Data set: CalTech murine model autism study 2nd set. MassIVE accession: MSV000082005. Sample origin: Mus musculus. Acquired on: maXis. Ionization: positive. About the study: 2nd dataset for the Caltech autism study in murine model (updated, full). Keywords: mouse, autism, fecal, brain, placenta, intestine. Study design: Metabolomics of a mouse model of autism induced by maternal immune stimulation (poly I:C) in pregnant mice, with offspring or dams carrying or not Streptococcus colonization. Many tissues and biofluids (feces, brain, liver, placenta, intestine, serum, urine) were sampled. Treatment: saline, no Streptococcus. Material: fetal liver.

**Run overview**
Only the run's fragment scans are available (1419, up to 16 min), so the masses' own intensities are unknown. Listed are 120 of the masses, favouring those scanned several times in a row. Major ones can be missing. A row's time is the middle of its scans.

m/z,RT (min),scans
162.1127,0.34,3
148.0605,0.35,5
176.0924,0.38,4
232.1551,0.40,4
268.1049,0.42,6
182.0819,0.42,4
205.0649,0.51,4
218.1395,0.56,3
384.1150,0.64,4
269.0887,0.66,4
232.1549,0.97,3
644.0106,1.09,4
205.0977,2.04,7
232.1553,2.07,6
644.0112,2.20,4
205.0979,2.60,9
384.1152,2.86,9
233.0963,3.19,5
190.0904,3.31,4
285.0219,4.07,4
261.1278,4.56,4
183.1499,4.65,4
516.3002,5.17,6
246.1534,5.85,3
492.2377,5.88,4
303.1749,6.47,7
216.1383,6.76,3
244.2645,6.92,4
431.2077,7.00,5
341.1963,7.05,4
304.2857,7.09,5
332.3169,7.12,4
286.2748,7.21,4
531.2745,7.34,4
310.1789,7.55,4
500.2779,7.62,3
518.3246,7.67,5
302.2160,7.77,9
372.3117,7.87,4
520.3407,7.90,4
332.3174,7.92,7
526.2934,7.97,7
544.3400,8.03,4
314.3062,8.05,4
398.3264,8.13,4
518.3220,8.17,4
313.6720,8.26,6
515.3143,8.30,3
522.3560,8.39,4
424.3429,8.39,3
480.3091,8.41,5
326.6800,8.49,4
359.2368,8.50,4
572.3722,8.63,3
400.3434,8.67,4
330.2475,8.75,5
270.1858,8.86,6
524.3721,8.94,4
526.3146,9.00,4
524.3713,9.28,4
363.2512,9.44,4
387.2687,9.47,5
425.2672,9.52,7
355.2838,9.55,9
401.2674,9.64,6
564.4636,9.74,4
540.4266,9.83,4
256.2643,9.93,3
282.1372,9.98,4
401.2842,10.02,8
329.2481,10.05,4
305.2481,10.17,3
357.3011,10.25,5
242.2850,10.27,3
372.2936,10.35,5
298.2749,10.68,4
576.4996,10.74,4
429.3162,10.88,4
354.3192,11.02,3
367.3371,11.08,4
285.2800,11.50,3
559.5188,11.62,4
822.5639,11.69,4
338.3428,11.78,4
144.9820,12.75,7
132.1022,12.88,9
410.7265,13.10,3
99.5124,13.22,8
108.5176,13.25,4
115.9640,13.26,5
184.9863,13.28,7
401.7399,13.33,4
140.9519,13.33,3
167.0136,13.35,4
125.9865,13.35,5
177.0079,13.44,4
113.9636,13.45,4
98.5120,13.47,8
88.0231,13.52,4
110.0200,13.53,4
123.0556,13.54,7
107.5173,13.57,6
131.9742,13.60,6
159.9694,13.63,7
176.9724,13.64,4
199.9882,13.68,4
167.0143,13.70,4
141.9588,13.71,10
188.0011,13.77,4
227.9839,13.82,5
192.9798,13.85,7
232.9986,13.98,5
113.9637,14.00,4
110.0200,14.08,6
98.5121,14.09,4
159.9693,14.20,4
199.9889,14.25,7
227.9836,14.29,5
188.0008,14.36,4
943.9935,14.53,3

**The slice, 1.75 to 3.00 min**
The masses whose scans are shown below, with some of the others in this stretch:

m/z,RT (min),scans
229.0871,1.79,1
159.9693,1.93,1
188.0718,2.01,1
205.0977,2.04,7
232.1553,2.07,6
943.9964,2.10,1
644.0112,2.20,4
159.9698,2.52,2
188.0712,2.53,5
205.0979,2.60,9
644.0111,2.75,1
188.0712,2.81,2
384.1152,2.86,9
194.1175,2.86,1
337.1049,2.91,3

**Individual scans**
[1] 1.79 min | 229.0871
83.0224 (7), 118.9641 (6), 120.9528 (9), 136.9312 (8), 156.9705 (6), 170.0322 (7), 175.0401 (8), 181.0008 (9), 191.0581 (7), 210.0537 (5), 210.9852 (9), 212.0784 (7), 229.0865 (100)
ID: Best ion formula, uncertain: C14H13O3+. This scan alone may not settle the call.

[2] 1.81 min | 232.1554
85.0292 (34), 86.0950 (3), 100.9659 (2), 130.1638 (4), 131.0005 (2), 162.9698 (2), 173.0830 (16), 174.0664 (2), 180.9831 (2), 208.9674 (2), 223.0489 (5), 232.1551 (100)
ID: Composition C11H22NO4+; not identified further. Confidence 0.94.
Fragment ions: m/z 85.0292 C4H5O2+ (loss of C7H17NO2); m/z 232.1551 precursor

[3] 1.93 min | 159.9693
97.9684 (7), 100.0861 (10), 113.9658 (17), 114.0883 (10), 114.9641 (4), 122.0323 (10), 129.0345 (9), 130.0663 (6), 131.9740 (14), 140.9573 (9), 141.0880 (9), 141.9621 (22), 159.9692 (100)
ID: Likely inorganic or metal-containing ion. This scan alone may not settle the call. Confidence 0.68.

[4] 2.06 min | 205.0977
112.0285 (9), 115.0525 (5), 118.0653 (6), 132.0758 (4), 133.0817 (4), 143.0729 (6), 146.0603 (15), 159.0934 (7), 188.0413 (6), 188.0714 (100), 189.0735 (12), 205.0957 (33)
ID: [M+H]+ of C11H12N2O2, probably Tryptophan, NC(Cc1c[nH]c2ccccc12)C(=O)O. This scan alone may not settle the call. Confidence 0.72.
Possible structures for C11H12N2O2 [M+H]+ (probability): 0.72 Tryptophan, NC(Cc1c[nH]c2ccccc12)C(=O)O; 0.28 not listed
Fragment ions: m/z 118.0653 C8H8N+ (loss of C3H5NO2); m/z 146.0603 C9H8NO+ (loss of C2H5NO); m/z 188.0714 C11H10NO2+ (loss of NH3); m/z 205.0957 precursor

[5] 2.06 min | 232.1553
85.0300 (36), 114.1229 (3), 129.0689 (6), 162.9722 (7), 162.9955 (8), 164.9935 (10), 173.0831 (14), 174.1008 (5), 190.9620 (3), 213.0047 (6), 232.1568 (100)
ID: Best ion formula, uncertain: C11H22NO4+.

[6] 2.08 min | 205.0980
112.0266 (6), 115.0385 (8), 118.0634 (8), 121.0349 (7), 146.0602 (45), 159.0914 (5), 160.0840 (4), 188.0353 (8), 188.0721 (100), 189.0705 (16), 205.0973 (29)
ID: [M+H]+ of C11H12N2O2, probably Tryptophan, NC(Cc1c[nH]c2ccccc12)C(=O)O. This scan alone may not settle the call. Confidence 0.70.
Possible structures for C11H12N2O2 [M+H]+ (probability): 0.70 Tryptophan, NC(Cc1c[nH]c2ccccc12)C(=O)O; 0.30 not listed
Fragment ions: m/z 146.0602 C9H8NO+ (loss of C2H5NO); m/z 159.0914 C10H11N2+ tryptophan immonium; m/z 188.0721 C11H10NO2+ (loss of NH3); m/z 205.0973 precursor

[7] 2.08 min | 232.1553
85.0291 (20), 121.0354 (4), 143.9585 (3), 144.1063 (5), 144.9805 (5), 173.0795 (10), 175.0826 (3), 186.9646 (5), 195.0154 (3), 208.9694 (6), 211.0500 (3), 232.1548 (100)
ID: Composition C11H22NO4+; not identified further. This scan alone may not settle the call.

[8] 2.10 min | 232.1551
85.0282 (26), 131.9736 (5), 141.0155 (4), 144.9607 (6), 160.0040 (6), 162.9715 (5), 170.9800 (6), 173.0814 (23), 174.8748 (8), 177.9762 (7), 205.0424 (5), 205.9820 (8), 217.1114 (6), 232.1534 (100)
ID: Best ion formula, uncertain: C11H22NO4+.

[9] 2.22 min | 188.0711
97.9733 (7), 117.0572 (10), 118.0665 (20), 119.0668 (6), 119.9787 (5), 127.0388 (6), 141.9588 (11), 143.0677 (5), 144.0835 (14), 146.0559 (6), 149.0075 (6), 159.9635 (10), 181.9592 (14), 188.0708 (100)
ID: Composition C11H10NO2+; not identified further.

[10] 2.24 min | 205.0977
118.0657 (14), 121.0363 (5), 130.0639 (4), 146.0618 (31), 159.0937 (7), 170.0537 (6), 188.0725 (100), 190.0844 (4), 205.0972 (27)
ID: Best ion formula, uncertain: C11H13N2O2+. This scan alone may not settle the call.

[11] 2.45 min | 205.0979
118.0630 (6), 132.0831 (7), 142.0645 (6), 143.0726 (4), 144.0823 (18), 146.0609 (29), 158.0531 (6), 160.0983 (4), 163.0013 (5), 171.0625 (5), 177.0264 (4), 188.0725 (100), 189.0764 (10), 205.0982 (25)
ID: Composition C11H13N2O2+; not identified further. This scan alone may not settle the call.

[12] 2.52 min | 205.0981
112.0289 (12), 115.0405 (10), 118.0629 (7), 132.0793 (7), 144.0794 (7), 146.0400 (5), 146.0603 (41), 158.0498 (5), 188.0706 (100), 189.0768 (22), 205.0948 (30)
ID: Tentatively Tryptophan, NC(Cc1c[nH]c2ccccc12)C(=O)O (C11H12N2O2, [M+H]+). This scan alone may not settle the call. Confidence 0.69.
Possible structures for C11H12N2O2 [M+H]+ (probability): 0.69 Tryptophan, NC(Cc1c[nH]c2ccccc12)C(=O)O; 0.04 2-(1H-indol-3-ylmethylamino)acetic acid, O=C(O)CNCc1c[nH]c2ccccc12; 0.27 not listed
Fragment ions: m/z 146.0603 C9H8NO+ (loss of C2H5NO); m/z 188.0706 C11H10NO2+ (loss of NH3)

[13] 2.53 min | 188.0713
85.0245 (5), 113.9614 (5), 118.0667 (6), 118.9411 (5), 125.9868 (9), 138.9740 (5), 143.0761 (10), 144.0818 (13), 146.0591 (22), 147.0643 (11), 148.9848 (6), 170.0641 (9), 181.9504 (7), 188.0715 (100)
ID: Elutes with scan 12, and the two masses fit one molecule, C11H12N2O2, as [M+H]+ there and [M+H-NH3]+ here. That would make the ion C11H10NO2+.

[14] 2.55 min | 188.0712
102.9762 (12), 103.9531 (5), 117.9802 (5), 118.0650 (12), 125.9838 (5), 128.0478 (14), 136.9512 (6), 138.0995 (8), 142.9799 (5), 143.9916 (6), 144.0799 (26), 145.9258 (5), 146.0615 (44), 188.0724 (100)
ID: Elutes with scan 12, and together they fit one molecule, C11H12N2O2, as [M+H]+ there and [M+H-NH3]+ here. So this ion is probably C11H10NO2+.
Fragment ions: m/z 118.0650 C8H8N+ (loss of C3H2O2); m/z 144.0799 C10H10N+ (loss of CO2); m/z 146.0615 C9H8NO+ (loss of C2H2O); m/z 188.0724 precursor

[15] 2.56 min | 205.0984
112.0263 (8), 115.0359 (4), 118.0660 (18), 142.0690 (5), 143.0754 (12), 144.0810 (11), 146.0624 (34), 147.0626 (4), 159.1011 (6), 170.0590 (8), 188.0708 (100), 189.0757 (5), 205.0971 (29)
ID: Tentatively Tryptophan, NC(Cc1c[nH]c2ccccc12)C(=O)O (C11H12N2O2, [M+H]+). This scan alone may not settle the call. Confidence 0.68.
Possible structures for C11H12N2O2 [M+H]+ (probability): 0.68 Tryptophan, NC(Cc1c[nH]c2ccccc12)C(=O)O; 0.03 2-(1H-indol-3-ylmethylamino)acetic acid, O=C(O)CNCc1c[nH]c2ccccc12; 0.29 not listed
Fragment ions: m/z 118.0660 C8H8N+ (loss of C3H5NO2); m/z 144.0810 C10H10N+ (loss of CH3NO2); m/z 188.0708 C11H10NO2+ (loss of NH3); m/z 205.0971 precursor

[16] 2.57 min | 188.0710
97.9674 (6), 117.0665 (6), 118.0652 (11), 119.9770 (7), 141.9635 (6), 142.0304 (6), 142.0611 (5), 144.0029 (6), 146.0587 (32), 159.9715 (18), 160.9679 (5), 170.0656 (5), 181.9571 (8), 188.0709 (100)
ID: Comes out with scan 12, and the two masses fit one molecule, C11H12N2O2, as [M+H]+ there and [M+H-NH3]+ here. That would make the ion C11H10NO2+.

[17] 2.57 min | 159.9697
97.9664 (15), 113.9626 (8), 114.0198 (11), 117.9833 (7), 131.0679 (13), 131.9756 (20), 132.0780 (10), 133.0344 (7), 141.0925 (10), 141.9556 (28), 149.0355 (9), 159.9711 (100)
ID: Likely inorganic or metal-containing ion. This scan alone may not settle the call. Confidence 0.69.

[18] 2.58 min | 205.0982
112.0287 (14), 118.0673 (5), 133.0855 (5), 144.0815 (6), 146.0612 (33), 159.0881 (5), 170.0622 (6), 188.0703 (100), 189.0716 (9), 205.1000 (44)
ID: Tentatively Tryptophan, NC(Cc1c[nH]c2ccccc12)C(=O)O (C11H12N2O2, [M+H]+). This scan alone may not settle the call. Confidence 0.63.
Possible structures for C11H12N2O2 [M+H]+ (probability): 0.63 Tryptophan, NC(Cc1c[nH]c2ccccc12)C(=O)O; 0.37 not listed
Fragment ions: m/z 144.0815 C10H10N+ (loss of CH3NO2); m/z 146.0612 C9H8NO+ (loss of C2H5NO); m/z 188.0703 C11H10NO2+ (loss of NH3); m/z 205.1000 precursor

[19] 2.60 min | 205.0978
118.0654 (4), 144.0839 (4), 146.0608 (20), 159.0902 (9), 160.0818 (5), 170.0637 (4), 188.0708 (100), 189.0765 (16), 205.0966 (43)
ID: Tentatively Tryptophan, NC(Cc1c[nH]c2ccccc12)C(=O)O (C11H12N2O2, [M+H]+). This scan alone may not settle the call. Confidence 0.66.
Possible structures for C11H12N2O2 [M+H]+ (probability): 0.66 Tryptophan, NC(Cc1c[nH]c2ccccc12)C(=O)O; 0.04 2-(1H-indol-3-ylmethylamino)acetic acid, O=C(O)CNCc1c[nH]c2ccccc12; 0.30 not listed
Fragment ions: m/z 118.0654 C8H8N+ (loss of C3H5NO2); m/z 146.0608 C9H8NO+ (loss of C2H5NO); m/z 188.0708 C11H10NO2+ (loss of NH3); m/z 205.0966 precursor

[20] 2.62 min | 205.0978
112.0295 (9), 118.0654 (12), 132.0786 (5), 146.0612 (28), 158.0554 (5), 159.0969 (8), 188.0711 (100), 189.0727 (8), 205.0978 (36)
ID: Tentatively Tryptophan, NC(Cc1c[nH]c2ccccc12)C(=O)O (C11H12N2O2, [M+H]+). This scan alone may not settle the call. Confidence 0.68.
Possible structures for C11H12N2O2 [M+H]+ (probability): 0.68 Tryptophan, NC(Cc1c[nH]c2ccccc12)C(=O)O; 0.04 2-(1H-indol-3-ylmethylamino)acetic acid, O=C(O)CNCc1c[nH]c2ccccc12; 0.28 not listed
Fragment ions: m/z 118.0654 C8H8N+ (loss of C3H5NO2); m/z 146.0612 C9H8NO+ (loss of C2H5NO); m/z 188.0711 C11H10NO2+ (loss of NH3); m/z 205.0978 precursor

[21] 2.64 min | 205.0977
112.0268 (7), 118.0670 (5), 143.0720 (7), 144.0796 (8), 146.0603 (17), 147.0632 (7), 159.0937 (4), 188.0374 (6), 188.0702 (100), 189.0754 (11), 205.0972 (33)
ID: [M+H]+ of C11H12N2O2, probably Tryptophan, NC(Cc1c[nH]c2ccccc12)C(=O)O. Confidence 0.81. Class: Indoles and derivatives.
Possible structures for C11H12N2O2 [M+H]+ (probability): 0.81 Tryptophan, NC(Cc1c[nH]c2ccccc12)C(=O)O; 0.19 not listed
Fragment ions: m/z 146.0603 C9H8NO+ (loss of C2H5NO); m/z 188.0702 C11H10NO2+ (loss of NH3); m/z 205.0972 precursor

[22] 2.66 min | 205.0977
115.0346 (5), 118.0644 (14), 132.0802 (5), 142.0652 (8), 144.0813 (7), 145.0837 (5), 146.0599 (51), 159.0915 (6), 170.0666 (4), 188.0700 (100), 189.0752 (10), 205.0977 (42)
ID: Tryptophan, C11H12N2O2, [M+H]+, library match (level 2). SMILES NC(Cc1c[nH]c2ccccc12)C(=O)O Could also be O=C(O)CNCc1c[nH]c2ccccc12.
Fragment ions: m/z 118.0644 C8H8N+ (loss of C3H5NO2); m/z 132.0802 C9H10N+ (loss of C2H3NO2); m/z 142.0652 C10H8N+ (loss of CH5NO2); m/z 144.0813 C10H10N+ (loss of CH3NO2); m/z 146.0599 C9H8NO+ (loss of C2H5NO); m/z 159.0915 C10H11N2+ (loss of CH2O2); m/z 188.0700 C11H10NO2+ (loss of NH3); m/z 205.0977 precursor

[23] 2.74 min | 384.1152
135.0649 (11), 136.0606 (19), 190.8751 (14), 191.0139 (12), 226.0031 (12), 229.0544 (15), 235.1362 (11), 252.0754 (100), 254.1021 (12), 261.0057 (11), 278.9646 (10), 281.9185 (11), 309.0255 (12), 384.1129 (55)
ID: [M+H]+ of C14H17N5O8, probably S-N6-succinyladenosine, O=C(O)CC(Nc1ncnc2c1ncn2C1OC(CO)C(O)C1O)C(=O)O. Confidence 0.77.
Possible structures for C14H17N5O8 [M+H]+ (probability): 0.77 S-N6-succinyladenosine, O=C(O)CC(Nc1ncnc2c1ncn2C1OC(CO)C(O)C1O)C(=O)O; 0.23 not listed
Fragment ions: m/z 135.0649 C5H11O4+; m/z 136.0606 C4H10NO4+; m/z 252.0754 C11H12N2O5+•; m/z 309.0255 C11H7N3O8+•; m/z 384.1129 precursor

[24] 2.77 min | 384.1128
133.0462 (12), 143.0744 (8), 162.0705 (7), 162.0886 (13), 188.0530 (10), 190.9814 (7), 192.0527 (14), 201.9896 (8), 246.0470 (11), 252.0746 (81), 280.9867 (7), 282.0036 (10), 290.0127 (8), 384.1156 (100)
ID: [M+H]+ of C14H17N5O8, probably S-N6-succinyladenosine, O=C(O)CC(Nc1ncnc2c1ncn2C1OC(CO)C(O)C1O)C(=O)O. This scan alone may not settle the call. Confidence 0.72.
Possible structures for C14H17N5O8 [M+H]+ (probability): 0.72 S-N6-succinyladenosine, O=C(O)CC(Nc1ncnc2c1ncn2C1OC(CO)C(O)C1O)C(=O)O; 0.28 not listed
Fragment ions: m/z 162.0886 C5H12N3O3+; m/z 192.0527 C7H6N5O2+ (loss of C7H12O6); m/z 246.0470 C6H8N5O6+ (loss of C8H10O2); m/z 384.1156 precursor

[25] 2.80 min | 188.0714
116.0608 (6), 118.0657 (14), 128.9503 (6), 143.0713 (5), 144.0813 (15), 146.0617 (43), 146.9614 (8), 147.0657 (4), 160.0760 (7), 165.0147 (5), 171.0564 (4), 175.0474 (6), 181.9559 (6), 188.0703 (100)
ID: Composition C11H10NO2+; not identified further.

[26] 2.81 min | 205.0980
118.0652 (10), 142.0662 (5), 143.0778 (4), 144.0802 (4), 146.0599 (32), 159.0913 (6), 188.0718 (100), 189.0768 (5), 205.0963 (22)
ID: Tryptophan, C11H12N2O2, [M+H]+, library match (level 2). SMILES NC(Cc1c[nH]c2ccccc12)C(=O)O Ambiguous: O=C(O)CNCc1c[nH]c2ccccc12 fits too.
Fragment ions: m/z 118.0652 C8H8N+ (loss of C3H5NO2); m/z 142.0662 C10H8N+ (loss of CH5NO2); m/z 144.0802 C10H10N+ (loss of CH3NO2); m/z 146.0599 C9H8NO+ (loss of C2H5NO); m/z 159.0913 C10H11N2+ (loss of CH2O2); m/z 188.0718 C11H10NO2+ (loss of NH3); m/z 205.0963 precursor

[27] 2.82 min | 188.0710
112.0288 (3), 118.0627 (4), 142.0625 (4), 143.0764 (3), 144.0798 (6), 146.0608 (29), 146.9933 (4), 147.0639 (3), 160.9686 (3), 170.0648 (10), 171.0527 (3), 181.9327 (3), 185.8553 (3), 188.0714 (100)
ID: Composition C11H10NO2+; not identified further.

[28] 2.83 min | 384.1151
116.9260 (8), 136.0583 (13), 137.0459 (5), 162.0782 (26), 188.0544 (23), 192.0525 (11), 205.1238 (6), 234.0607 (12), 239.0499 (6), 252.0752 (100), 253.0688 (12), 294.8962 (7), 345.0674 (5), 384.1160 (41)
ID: Formula C14H17N5O8, ion [M+H]+. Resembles S-N6-succinyladenosine (O=C(O)CC(Nc1ncnc2c1ncn2C1OC(CO)C(O)C1O)C(=O)O) but not peak for peak; possibly an isomer.
Fragment ions: m/z 162.0782 C7H8N5+; m/z 192.0525 C7H6N5O2+ (loss of C7H12O6); m/z 252.0752 C11H12N2O5+•; m/z 253.0688 C7H13N2O8+ (loss of C7H5N3); m/z 384.1160 precursor

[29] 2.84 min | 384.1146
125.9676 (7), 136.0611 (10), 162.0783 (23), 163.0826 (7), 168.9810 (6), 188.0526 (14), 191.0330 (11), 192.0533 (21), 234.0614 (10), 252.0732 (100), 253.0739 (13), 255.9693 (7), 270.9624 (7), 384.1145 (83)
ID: Formula C14H17N5O8, ion [M+H]+. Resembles S-N6-succinyladenosine (O=C(O)CC(Nc1ncnc2c1ncn2C1OC(CO)C(O)C1O)C(=O)O) but not peak for peak; possibly an isomer.
Fragment ions: m/z 162.0783 C7H8N5+; m/z 252.0732 C9H10N5O4+ (loss of C5H8O4); m/z 384.1145 precursor

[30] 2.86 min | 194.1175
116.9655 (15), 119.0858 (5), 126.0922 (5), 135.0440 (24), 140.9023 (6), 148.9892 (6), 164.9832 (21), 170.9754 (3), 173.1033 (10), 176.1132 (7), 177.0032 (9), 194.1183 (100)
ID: C11H16NO2+; most likely C11H15NO2 as [M+H]+. No structure assigned.

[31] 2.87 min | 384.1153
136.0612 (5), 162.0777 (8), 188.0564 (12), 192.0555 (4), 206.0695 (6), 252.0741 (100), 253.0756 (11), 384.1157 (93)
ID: Tentative: S-N6-succinyladenosine (C14H17N5O8, [M+H]+), C1(n2cnc3c(NC(CC(=O)O)C(=O)O)ncnc32)OC(CO)C(O)C1O, or a close isomer.
Fragment ions: m/z 162.0777 C7H8N5+; m/z 252.0741 C9H10N5O4+ (loss of C5H8O4); m/z 384.1157 precursor

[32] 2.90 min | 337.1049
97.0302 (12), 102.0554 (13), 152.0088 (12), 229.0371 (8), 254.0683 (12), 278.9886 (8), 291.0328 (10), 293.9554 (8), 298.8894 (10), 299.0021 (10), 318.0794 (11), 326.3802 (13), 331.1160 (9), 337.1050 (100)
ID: Best ion formula, uncertain: C18H18NaO5+. This ion alone may not settle the call.

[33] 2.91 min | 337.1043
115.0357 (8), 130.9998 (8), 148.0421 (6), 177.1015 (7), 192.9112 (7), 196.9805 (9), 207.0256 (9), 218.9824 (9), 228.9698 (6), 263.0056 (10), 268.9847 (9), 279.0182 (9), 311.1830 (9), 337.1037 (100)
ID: Best ion formula, uncertain: C18H18NaO5+. This ion alone may not settle the call.

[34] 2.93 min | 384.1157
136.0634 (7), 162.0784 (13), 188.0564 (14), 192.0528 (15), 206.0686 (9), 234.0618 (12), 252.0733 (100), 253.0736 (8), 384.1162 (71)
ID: [M+H]+, C14H17N5O8, O=C(O)CC(Nc1ncnc2c1ncn2C1OC(CO)C(O)C1O)C(=O)O, S-N6-succinyladenosine [level 2] Stereochemistry is not determined.
Fragment ions: m/z 162.0784 C7H8N5+; m/z 192.0528 C7H6N5O2+ (loss of C7H12O6); m/z 206.0686 C8H8N5O2+ (loss of C6H10O6); m/z 252.0733 C9H10N5O4+ (loss of C5H8O4); m/z 384.1162 precursor

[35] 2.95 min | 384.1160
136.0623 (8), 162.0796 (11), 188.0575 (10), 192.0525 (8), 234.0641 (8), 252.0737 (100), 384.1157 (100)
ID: S-N6-succinyladenosine, C14H17N5O8, [M+H]+, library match (level 2). SMILES C(O)C1OC(n2cnc3c(NC(CC(=O)O)C(=O)O)ncnc32)C(O)C1O.
Fragment ions: m/z 136.0623 C5H6N5+ protonated adenine; m/z 162.0796 C9H10N2O+•; m/z 188.0575 C8H6N5O+ (loss of C6H12O7); m/z 192.0525 C7H6N5O2+ (loss of C7H12O6); m/z 252.0737 C9H10N5O4+ (loss of C5H8O4); m/z 384.1157 precursor

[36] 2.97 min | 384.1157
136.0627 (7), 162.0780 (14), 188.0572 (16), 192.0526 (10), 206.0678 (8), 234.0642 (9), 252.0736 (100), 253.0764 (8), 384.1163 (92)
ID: Level 2: S-N6-succinyladenosine | C14H17N5O8 | [M+H]+ | O=C(O)CC(Nc1ncnc2c1ncn2C1OC(CO)C(O)C1O)C(=O)O Stereochemistry is not determined.
Fragment ions: m/z 136.0627 C5H6N5+ protonated adenine; m/z 162.0780 C7H8N5+; m/z 188.0572 C8H6N5O+ (loss of C6H12O7); m/z 192.0526 C7H6N5O2+ (loss of C7H12O6); m/z 252.0736 C9H10N5O4+ (loss of C5H8O4); m/z 384.1163 precursor

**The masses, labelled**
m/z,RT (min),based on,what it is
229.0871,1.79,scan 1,tentatively C14H13O3+
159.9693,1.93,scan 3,probably an inorganic or metal-containing ion
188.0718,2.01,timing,probably [M+H-NH3]+ of the molecule that gives 205.0977 (likely Tryptophan)
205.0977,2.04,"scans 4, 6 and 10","likely Tryptophan, C11H12N2O2 [M+H]+"
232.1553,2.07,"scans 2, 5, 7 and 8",C11H22NO4+
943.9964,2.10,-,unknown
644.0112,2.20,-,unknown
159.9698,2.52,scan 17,probably an inorganic or metal-containing ion
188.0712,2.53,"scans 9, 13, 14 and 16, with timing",probably [M+H-NH3]+ of the molecule that gives 205.0979 (likely Tryptophan)
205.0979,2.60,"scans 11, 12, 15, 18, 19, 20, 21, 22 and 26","likely Tryptophan, C11H12N2O2 [M+H]+"
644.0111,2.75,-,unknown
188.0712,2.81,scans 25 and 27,probably C11H10NO2+
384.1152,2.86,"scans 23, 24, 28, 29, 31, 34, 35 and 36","likely S-N6-succinyladenosine, C14H17N5O8 [M+H]+"
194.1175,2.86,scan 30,probably C11H15NO2 [M+H]+
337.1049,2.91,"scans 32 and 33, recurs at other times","tentatively C18H18NaO5+ (perhaps background, or a peak's tail)"

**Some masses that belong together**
- At 2.04 min, 2 masses probably come from one molecule, likely Tryptophan (C11H12N2O2): 205.0977 [M+H]+ and 188.0718 [M+H-NH3]+.
- At 2.60 min, 2 masses probably come from one molecule, likely Tryptophan (C11H12N2O2): 205.0979 [M+H]+ and 188.0712 [M+H-NH3]+.